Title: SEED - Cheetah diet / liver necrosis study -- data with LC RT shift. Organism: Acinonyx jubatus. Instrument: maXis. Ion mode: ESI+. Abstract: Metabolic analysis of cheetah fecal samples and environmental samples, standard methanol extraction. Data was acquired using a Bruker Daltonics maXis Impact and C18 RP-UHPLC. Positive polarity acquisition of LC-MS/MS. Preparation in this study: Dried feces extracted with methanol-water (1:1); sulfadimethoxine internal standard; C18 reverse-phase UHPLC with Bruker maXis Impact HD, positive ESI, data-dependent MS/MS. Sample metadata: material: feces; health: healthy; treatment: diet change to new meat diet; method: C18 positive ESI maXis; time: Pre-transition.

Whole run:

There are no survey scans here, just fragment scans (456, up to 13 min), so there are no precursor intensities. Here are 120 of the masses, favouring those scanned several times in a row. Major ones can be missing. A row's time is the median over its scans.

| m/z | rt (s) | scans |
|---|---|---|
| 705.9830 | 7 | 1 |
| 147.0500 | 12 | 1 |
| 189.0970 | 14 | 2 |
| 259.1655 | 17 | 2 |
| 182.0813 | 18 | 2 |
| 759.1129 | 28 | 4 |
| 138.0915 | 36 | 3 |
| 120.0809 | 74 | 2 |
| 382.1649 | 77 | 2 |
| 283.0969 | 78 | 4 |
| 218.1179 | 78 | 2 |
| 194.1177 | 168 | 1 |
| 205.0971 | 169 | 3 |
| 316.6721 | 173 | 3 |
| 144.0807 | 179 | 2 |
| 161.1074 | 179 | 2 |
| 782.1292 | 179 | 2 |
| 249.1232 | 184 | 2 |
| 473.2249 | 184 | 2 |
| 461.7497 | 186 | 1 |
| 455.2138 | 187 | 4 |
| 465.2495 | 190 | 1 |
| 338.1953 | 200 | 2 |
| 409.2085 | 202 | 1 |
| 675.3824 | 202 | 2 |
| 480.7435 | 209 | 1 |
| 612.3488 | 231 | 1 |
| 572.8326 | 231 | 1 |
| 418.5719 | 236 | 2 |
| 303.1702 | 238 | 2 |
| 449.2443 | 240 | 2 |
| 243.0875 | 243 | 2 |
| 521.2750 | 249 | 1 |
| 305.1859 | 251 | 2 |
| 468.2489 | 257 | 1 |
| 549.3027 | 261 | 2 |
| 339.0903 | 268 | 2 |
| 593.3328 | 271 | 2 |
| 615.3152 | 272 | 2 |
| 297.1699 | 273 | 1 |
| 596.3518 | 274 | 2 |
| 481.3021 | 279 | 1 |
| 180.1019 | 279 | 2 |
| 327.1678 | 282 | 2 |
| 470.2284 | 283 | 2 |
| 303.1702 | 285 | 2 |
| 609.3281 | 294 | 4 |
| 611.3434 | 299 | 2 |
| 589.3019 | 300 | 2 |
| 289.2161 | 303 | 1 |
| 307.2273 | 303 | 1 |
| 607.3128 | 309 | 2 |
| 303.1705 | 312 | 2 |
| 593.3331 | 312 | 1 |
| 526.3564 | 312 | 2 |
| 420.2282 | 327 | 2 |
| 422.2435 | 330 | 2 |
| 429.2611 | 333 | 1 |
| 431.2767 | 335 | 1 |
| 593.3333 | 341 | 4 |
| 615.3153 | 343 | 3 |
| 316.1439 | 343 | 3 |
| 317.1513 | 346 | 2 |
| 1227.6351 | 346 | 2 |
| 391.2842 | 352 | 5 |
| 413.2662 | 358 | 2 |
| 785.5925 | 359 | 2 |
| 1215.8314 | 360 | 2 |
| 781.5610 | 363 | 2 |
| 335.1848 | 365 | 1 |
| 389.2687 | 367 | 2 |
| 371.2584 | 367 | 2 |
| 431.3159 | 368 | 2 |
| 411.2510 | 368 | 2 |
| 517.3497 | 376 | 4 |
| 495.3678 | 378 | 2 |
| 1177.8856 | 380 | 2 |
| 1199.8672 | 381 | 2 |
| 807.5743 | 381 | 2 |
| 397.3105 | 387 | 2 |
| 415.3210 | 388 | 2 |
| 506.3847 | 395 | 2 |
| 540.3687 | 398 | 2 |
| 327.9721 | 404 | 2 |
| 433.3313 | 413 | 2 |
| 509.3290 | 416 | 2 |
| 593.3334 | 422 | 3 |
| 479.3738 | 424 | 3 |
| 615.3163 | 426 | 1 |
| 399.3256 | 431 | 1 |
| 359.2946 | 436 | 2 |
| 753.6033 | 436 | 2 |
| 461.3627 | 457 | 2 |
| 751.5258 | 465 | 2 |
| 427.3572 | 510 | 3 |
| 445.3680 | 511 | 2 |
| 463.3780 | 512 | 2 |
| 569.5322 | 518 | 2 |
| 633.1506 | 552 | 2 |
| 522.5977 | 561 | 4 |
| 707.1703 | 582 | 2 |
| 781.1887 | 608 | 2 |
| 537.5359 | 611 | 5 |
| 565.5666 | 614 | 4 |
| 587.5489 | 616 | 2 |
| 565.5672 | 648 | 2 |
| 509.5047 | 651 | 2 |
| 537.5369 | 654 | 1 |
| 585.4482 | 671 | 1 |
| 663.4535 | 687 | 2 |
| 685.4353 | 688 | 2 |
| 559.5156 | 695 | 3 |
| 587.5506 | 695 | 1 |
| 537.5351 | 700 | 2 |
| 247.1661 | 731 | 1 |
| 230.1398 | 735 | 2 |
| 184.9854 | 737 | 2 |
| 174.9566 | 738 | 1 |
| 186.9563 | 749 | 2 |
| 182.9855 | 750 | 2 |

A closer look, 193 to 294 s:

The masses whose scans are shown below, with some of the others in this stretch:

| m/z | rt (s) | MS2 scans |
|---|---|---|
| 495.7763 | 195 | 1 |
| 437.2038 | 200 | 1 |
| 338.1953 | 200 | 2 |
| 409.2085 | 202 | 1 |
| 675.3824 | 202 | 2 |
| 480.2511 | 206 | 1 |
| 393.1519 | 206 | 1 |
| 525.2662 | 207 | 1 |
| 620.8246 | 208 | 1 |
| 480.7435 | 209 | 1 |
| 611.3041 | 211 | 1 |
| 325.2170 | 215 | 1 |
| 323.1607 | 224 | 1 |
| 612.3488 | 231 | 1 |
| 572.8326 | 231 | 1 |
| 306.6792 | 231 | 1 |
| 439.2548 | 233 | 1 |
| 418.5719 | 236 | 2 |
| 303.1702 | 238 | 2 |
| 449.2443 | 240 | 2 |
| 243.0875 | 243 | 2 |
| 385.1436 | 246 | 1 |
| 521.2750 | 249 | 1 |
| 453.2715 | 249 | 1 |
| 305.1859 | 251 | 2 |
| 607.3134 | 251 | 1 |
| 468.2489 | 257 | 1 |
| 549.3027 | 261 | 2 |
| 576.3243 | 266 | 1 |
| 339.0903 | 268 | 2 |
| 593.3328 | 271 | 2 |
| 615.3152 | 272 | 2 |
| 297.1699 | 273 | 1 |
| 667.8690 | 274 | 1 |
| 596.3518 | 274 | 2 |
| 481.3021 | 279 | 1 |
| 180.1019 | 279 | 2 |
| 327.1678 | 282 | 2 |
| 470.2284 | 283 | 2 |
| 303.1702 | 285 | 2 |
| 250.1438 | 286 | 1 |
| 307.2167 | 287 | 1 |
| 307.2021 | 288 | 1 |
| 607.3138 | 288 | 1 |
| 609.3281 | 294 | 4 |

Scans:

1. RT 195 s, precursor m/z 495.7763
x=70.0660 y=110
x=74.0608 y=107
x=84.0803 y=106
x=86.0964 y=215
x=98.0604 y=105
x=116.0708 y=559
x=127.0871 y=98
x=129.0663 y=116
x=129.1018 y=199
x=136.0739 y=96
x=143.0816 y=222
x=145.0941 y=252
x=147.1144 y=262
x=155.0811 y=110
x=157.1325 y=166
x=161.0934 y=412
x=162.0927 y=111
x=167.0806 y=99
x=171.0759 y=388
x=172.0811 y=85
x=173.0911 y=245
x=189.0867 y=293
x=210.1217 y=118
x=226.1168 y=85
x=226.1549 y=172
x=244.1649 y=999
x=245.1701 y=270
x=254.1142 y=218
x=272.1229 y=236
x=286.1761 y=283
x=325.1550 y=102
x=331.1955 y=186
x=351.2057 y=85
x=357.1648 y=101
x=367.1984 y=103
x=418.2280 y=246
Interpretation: Low-mass fragments fit 171.0759 C7H11N2O3+, 143.0816 C6H11N2O2+, 129.0663 C5H9N2O2+, 127.0871 C6H11N2O+, 116.0708 C5H10NO2+, 98.0604 C5H8NO+, 86.0964 C5H12N+, 84.0803 C5H10N+. No formula scored well. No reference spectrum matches.

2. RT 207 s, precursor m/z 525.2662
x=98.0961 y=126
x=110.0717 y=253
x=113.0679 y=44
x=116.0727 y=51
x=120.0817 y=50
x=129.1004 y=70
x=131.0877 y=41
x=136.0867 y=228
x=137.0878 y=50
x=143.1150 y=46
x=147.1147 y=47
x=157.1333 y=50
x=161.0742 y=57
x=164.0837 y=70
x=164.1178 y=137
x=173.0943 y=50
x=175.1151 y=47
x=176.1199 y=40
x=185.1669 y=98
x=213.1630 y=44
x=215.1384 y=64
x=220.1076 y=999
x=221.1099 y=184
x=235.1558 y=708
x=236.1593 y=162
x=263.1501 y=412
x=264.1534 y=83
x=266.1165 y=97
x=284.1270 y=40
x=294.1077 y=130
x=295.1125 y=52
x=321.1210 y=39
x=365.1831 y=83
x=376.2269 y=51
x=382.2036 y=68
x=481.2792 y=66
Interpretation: Low-mass fragments fit 164.1178 C9H14N3+, 157.1333 C8H17N2O+, 136.0867 C7H10N3+, 110.0717 C5H8N3+, 98.0961 C6H12N+. No formula scored well. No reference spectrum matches.

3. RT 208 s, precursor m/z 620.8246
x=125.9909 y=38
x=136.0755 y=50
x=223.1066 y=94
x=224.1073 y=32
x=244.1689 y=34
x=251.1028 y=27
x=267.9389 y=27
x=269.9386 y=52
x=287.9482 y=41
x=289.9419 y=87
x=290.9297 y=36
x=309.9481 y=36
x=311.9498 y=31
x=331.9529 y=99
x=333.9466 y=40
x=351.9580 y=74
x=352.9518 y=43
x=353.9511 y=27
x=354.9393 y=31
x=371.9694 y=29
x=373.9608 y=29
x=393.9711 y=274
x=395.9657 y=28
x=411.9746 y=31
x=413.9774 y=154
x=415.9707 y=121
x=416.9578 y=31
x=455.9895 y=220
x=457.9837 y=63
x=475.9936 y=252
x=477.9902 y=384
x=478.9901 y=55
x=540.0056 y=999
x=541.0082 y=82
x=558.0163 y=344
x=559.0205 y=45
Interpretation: Reads as inorganic or metal-containing ion.

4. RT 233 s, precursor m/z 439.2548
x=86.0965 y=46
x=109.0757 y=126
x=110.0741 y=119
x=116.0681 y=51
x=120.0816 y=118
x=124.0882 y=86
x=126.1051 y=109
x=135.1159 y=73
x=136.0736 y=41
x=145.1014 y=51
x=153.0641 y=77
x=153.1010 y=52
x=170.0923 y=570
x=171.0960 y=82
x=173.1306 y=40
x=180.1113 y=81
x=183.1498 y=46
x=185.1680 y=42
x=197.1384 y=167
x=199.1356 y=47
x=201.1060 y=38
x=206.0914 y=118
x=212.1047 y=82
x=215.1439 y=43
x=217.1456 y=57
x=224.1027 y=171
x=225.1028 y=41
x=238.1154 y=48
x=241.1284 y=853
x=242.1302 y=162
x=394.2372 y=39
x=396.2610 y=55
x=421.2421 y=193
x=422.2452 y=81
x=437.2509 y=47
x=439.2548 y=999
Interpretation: Low-mass fragments fit 170.0923 C7H12N3O2+, 145.1014 C11H13+, 109.0757 C6H9N2+, 86.0965 C5H12N+. No formula scored well. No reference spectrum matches.

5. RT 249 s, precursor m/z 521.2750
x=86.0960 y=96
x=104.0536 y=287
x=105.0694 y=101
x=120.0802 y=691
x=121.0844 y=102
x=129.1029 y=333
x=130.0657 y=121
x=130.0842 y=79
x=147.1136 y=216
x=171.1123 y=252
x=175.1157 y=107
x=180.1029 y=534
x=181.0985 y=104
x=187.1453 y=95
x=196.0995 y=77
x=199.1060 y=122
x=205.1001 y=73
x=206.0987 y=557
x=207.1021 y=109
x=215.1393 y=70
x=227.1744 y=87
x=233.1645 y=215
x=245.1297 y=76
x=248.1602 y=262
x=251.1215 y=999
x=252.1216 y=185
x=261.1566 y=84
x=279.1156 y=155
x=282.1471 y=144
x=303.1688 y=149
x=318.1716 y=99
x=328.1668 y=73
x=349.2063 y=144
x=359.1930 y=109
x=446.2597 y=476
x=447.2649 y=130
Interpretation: Low-mass fragments fit 130.0657 C9H8N+, 129.1029 C6H13N2O+, 105.0694 C8H9+, 86.0960 C5H12N+. No formula scored well. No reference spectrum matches.

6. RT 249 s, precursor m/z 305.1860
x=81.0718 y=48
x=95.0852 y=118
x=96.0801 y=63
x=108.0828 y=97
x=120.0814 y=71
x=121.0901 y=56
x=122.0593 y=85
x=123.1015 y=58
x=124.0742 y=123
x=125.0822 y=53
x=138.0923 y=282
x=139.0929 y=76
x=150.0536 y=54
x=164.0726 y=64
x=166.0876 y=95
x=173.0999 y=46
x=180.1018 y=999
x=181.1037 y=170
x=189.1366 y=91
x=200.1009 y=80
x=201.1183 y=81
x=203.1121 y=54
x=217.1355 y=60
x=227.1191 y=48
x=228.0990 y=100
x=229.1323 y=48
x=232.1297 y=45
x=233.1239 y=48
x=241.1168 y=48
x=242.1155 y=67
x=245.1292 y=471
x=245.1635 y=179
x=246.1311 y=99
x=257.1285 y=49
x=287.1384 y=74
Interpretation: Ion formula C17H25N2O3+; adduct and structure open. A better scan would help confirm this.
Annotated peaks:
- m/z 257.1285 C15H17N2O2+
- m/z 245.1292 C14H17N2O2+
- m/z 180.1018 C10H14NO2+
- m/z 138.0923 C8H12NO+
- m/z 122.0593 C7H8NO+
- m/z 120.0814 C8H10N+
- m/z 96.0801 C6H10N+
- m/z 95.0852 C7H11+

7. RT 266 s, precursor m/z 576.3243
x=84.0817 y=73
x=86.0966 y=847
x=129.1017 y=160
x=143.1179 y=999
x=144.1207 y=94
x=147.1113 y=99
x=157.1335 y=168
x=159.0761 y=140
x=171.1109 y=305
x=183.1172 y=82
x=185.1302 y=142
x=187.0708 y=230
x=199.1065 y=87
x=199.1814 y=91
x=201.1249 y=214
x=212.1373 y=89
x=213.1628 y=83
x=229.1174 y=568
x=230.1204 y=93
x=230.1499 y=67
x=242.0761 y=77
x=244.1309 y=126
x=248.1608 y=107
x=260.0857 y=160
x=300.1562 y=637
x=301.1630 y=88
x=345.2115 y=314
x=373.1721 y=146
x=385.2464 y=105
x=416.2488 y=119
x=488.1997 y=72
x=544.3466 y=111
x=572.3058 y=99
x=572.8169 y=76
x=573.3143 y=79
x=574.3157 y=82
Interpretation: Low-mass fragments fit 159.0761 C6H11N2O3+, 157.1335 C8H17N2O+, 143.1179 C7H15N2O+, 86.0966 C5H12N+. No formula scored well. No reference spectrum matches.

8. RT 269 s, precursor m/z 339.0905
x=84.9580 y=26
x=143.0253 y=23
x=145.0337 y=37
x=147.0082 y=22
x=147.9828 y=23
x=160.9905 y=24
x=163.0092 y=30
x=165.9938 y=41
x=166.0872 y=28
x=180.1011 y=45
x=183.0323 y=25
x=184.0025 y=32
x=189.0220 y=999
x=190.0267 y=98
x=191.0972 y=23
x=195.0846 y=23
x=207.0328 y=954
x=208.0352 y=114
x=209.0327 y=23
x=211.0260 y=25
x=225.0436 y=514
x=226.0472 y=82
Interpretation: Reads as siloxane background ion.

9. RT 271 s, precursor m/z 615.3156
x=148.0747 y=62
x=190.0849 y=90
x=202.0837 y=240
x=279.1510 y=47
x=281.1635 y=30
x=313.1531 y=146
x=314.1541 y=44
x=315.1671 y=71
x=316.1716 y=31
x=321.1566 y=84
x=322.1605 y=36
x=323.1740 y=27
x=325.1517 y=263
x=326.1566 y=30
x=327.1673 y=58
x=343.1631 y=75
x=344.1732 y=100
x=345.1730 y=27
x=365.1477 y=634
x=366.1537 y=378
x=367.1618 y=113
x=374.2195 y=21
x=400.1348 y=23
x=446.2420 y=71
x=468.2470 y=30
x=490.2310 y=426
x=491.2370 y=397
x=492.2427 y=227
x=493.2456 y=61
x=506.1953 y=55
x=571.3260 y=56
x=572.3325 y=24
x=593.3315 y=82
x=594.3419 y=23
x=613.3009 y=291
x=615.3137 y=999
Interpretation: [M+Na]+ of C33H44N4O6; best candidate, uncertain: Urobilinogen, CCC1=C(C)C(Cc2[nH]c(Cc3[nH]c(CC4NC(=O)C(C)=C4CC)c(C)c3CCC(=O)O)c(CCC(=O)O)c2C)NC1=O. Likely class: Tetrapyrroles and derivatives.
Annotated peaks:
- m/z 615.3137 precursor
- m/z 571.3260 C32H44N4NaO4+
- m/z 492.2427 C32H32N2O3+•
- m/z 490.2310 C26H33N3NaO5+
- m/z 468.2470 C24H35N3NaO5+
- m/z 446.2420 C25H33N3NaO3+
- m/z 366.1537 C16H22N4O6+•
- m/z 365.1477 C19H22N2NaO4+
- m/z 344.1732 C20H23N3NaO+
- m/z 343.1631 C17H24N2NaO4+
- m/z 323.1740 C18H24N2NaO2+
- m/z 313.1531 C16H22N2NaO3+
- m/z 281.1635 C16H22N2NaO+
- m/z 202.0837 C10H13NNaO2+
Structure candidates for C33H44N4O6 [M+Na]+, most likely first:
- Urobilinogen, CCC1=C(C)C(Cc2[nH]c(Cc3[nH]c(CC4NC(=O)C(C)=C4CC)c(C)c3CCC(=O)O)c(CCC(=O)O)c2C)NC1=O, p=62%
- CCC1=C(C)C(Cc2[nH]c(Cc3[nH]c(CC4NC(=O)C(CC)=C4C)c(C)c3CCC(=O)O)c(CCC(=O)O)c2C)NC1=O, p=5%
- not listed, p=33%

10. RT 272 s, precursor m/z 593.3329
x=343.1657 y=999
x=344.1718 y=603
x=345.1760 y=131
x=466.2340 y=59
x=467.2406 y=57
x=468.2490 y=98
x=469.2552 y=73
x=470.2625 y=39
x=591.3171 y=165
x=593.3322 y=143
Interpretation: Comes out with scan 9, and the two masses fit one molecule, C33H44N4O6, as [M+Na]+ there and [M+H]+ here. So this ion is probably C33H45N4O6+.
Annotated peaks:
- m/z 593.3322 precursor
- m/z 468.2490 C26H34N3O5+
- m/z 466.2340 C26H32N3O5+
- m/z 343.1657 C19H23N2O4+
Structure candidates for C33H44N4O6 [M+H]+, most likely first:
- CCC1=C(C)C(=O)NC1CC1=NC(=Cc2[nH]c(CC3NC(=O)C(CC)C3C)c(C)c2CCC(=O)O)C(CCC(=O)O)=C1C (in silico), p=12%
- CCC=C(C)C(Cc1[nH]c(C=C2N=C(CC3NC(=O)C(C)=C3CC)C(C)=C2CCC(=O)O)c(CCC(=O)O)c1C)NC=O, p=4%
- not listed, p=84%

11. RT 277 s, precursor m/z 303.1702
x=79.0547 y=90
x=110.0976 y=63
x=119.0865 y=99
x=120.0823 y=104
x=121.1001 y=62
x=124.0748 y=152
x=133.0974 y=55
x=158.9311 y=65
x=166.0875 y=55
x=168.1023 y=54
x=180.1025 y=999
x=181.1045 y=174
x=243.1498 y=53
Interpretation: Tentative composition C17H23N2O3+. May be an in-source fragment.
Annotated peaks:
- m/z 243.1498 C15H19N2O+
- m/z 180.1025 C10H14NO2+
- m/z 168.1023 C9H14NO2+
- m/z 133.0974 C5H13N2O2+
- m/z 124.0748 C7H10NO+
- m/z 119.0865 C9H11+
- m/z 79.0547 C6H7+

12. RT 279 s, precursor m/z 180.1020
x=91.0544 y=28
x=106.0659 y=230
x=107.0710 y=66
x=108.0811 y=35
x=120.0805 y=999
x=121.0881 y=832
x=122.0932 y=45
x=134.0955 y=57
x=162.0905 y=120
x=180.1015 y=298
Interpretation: C10H14NO2+; most likely C10H13NO2 as [M+H]+. No structure assigned. Likely class: Pyridines and derivatives.
Annotated peaks:
- m/z 180.1015 precursor
- m/z 162.0905 C10H12NO+
- m/z 134.0955 C9H12N+
- m/z 121.0881 C8H11N+•
- m/z 120.0805 C8H10N+
- m/z 106.0659 C7H8N+

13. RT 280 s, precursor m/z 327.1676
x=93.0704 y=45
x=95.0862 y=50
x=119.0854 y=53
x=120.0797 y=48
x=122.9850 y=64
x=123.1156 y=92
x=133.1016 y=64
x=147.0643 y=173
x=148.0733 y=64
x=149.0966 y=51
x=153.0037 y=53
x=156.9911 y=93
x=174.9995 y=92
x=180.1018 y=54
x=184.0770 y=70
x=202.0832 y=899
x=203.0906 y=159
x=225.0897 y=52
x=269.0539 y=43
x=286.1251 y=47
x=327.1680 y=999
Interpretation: [M+Na]+ of C17H24N2O3; best candidate, uncertain: methyl (2S)-2-(cyclohexylcarbamoylamino)-3-phenylpropanoate, COC(=O)C(Cc1ccccc1)NC(=O)NC1CCCCC1. This ion alone may not settle the call.
Annotated peaks:
- m/z 327.1680 precursor
- m/z 225.0897 C13H14NaO2+
- m/z 202.0832 C10H13NNaO2+
- m/z 180.1018 C10H14NO2+
- m/z 149.0966 C10H13O+
- m/z 148.0733 C7H11NNaO+
- m/z 133.1016 C10H13+
- m/z 119.0854 C9H11+
- m/z 95.0862 C7H11+
- m/z 93.0704 C7H9+

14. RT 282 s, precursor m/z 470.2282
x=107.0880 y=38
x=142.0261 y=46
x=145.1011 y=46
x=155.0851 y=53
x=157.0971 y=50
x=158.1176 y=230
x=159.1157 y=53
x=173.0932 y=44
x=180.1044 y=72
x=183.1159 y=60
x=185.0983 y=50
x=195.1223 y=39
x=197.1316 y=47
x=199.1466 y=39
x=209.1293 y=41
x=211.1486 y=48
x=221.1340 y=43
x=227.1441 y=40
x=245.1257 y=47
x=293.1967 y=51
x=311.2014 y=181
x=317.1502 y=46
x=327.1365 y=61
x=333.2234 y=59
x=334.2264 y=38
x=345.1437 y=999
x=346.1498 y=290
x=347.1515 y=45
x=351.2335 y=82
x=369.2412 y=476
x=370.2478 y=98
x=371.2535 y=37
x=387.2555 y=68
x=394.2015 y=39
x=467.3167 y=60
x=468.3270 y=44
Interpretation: Low-mass fragments fit 158.1176 C8H16NO2+, 155.0851 C12H11+. No formula scored well. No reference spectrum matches.

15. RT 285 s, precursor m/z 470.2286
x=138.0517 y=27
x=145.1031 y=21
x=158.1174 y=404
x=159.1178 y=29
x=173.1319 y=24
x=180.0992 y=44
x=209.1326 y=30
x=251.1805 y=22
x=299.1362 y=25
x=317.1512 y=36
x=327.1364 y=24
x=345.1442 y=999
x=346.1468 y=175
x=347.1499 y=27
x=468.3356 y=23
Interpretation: Tentative composition C24H37O7S+. What was isolated is the M+1 isotope of that ion.

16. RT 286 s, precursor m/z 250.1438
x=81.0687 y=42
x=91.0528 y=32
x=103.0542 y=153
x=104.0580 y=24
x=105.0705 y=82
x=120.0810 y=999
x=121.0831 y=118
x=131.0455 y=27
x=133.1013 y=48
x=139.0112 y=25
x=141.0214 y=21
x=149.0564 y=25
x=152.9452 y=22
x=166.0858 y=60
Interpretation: Ion formula C14H20NO3+; adduct and structure open. Likely class: Carboxylic acids and derivatives.
Annotated peaks:
- m/z 166.0858 C9H12NO2+
- m/z 133.1013 C10H13+
- m/z 120.0810 C8H10N+
- m/z 105.0705 C8H9+
- m/z 103.0542 C8H7+

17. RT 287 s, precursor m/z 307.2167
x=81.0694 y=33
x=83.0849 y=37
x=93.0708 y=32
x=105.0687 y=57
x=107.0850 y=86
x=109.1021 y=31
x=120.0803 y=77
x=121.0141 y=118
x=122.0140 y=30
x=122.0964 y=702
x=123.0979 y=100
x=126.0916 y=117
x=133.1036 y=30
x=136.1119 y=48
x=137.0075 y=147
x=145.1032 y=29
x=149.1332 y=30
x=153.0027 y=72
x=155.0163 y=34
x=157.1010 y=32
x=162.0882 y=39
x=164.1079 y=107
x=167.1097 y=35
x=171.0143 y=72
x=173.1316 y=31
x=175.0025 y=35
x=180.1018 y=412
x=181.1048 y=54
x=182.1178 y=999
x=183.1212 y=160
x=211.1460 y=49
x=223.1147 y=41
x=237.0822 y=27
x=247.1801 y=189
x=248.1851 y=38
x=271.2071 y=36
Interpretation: Low-mass fragments fit 122.0964 C8H12N+, 120.0803 C8H10N+, 107.0850 C8H11+. No formula scored well. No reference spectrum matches.

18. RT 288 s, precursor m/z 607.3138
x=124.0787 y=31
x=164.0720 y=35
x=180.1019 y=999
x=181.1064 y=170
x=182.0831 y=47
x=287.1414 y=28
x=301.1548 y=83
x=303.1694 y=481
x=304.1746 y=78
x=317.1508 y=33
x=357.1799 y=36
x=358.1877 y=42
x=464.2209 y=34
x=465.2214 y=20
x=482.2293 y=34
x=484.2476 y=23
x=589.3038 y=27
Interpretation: C33H43N4O7+; most likely C33H42N4O7 as [M+H]+. No structure assigned. Likely class: Tetrapyrroles and derivatives.
Annotated peaks:
- m/z 303.1694 C17H23N2O3+
- m/z 301.1548 C17H21N2O3+
- m/z 180.1019 C10H14NO2+

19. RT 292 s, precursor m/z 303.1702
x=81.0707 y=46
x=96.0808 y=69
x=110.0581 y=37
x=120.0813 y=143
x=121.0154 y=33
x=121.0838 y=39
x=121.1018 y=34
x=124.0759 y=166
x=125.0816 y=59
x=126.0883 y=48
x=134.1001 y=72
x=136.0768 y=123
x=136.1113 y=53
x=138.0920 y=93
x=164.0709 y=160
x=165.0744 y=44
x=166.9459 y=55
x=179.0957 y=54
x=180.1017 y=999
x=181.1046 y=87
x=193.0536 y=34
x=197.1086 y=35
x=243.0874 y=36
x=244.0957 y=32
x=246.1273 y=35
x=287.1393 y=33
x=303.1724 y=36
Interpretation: [M+H]+ of C17H22N2O3; a weak lead is CCC1=C(C)C(=O)NC1=Cc1[nH]c(C)c(CCC(=O)O)c1C or something close to it. Likely class: Tetrapyrroles and derivatives. A better scan would help confirm this.
Annotated peaks:
- m/z 303.1724 precursor
- m/z 180.1017 C10H14NO2+
- m/z 164.0709 C9H10NO2+
- m/z 138.0920 C8H12NO+
- m/z 136.1113 C9H14N+
- m/z 124.0759 C7H10NO+
- m/z 120.0813 C8H10N+
- m/z 96.0808 C6H10N+
- m/z 81.0707 C6H9+
Structure candidates for C17H22N2O3 [M+H]+, most likely first:
- CCC1=C(C)C(=O)NC1=Cc1[nH]c(C)c(CCC(=O)O)c1C, p=18%
- CCC1=C(CC)C(=Cc2[nH]cc(CCC(=O)O)c2C)NC1=O, p=4%
- CCC1=C(C)C(=O)NC1=Cc1cc(C)c(CCCC(=O)O)[nH]1, p=3%
- not listed, p=75%

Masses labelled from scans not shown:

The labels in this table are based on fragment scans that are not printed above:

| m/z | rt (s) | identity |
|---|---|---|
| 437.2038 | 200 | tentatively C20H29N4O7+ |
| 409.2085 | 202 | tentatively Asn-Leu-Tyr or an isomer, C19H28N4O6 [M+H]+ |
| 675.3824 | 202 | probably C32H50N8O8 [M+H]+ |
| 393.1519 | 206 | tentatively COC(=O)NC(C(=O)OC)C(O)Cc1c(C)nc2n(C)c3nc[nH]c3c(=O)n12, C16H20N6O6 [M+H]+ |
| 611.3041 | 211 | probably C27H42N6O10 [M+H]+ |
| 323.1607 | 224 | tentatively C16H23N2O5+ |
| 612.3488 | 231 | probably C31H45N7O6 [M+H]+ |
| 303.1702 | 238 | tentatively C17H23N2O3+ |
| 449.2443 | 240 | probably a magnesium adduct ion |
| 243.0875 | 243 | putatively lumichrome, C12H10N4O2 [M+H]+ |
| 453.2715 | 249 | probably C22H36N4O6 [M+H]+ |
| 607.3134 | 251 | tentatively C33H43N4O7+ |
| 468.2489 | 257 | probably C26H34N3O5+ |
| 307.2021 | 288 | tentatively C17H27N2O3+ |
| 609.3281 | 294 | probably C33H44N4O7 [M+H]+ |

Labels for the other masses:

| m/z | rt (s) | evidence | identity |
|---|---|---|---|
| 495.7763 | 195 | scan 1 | unknown |
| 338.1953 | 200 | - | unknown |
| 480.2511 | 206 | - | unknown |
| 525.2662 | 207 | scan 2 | unknown |
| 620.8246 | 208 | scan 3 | probably an inorganic or metal-containing ion |
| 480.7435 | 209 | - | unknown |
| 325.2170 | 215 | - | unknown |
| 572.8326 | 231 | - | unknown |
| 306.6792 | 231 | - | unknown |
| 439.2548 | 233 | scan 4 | unknown |
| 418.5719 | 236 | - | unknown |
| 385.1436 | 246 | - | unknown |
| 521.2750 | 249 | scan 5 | unknown |
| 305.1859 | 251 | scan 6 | probably C17H25N2O3+ |
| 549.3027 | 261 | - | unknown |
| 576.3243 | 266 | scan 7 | unknown |
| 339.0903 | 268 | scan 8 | probably a siloxane background ion |
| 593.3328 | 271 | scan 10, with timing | probably [M+H]+ of the molecule that gives 615.3152 (tentatively Urobilinogen) |
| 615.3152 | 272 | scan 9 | tentatively Urobilinogen, C33H44N4O6 [M+Na]+ |
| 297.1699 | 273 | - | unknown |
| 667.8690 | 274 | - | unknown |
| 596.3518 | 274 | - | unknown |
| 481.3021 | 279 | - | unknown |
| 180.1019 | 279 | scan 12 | probably C10H13NO2 [M+H]+ |
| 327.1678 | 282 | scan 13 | tentatively methyl (2S)-2-(cyclohexylcarbamoylamino)-3-phenylpropanoate, C17H24N2O3 [M+Na]+ |
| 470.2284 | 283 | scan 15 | perhaps an isotope peak of C24H37O7S+ |
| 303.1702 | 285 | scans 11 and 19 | tentatively CCC1=C(C)C(=O)NC1=Cc1[nH]c(C)c(CCC(=O)O)c1C or an isomer, C17H22N2O3 [M+H]+ |
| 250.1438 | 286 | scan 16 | C14H20NO3+ |
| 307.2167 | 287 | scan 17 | unknown |
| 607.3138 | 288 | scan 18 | probably C33H42N4O7 [M+H]+ |

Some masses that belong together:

- At 272 s, 2 masses probably come from one molecule, tentatively Urobilinogen (C33H44N4O6): 615.3152 [M+Na]+ and 593.3328 [M+H]+.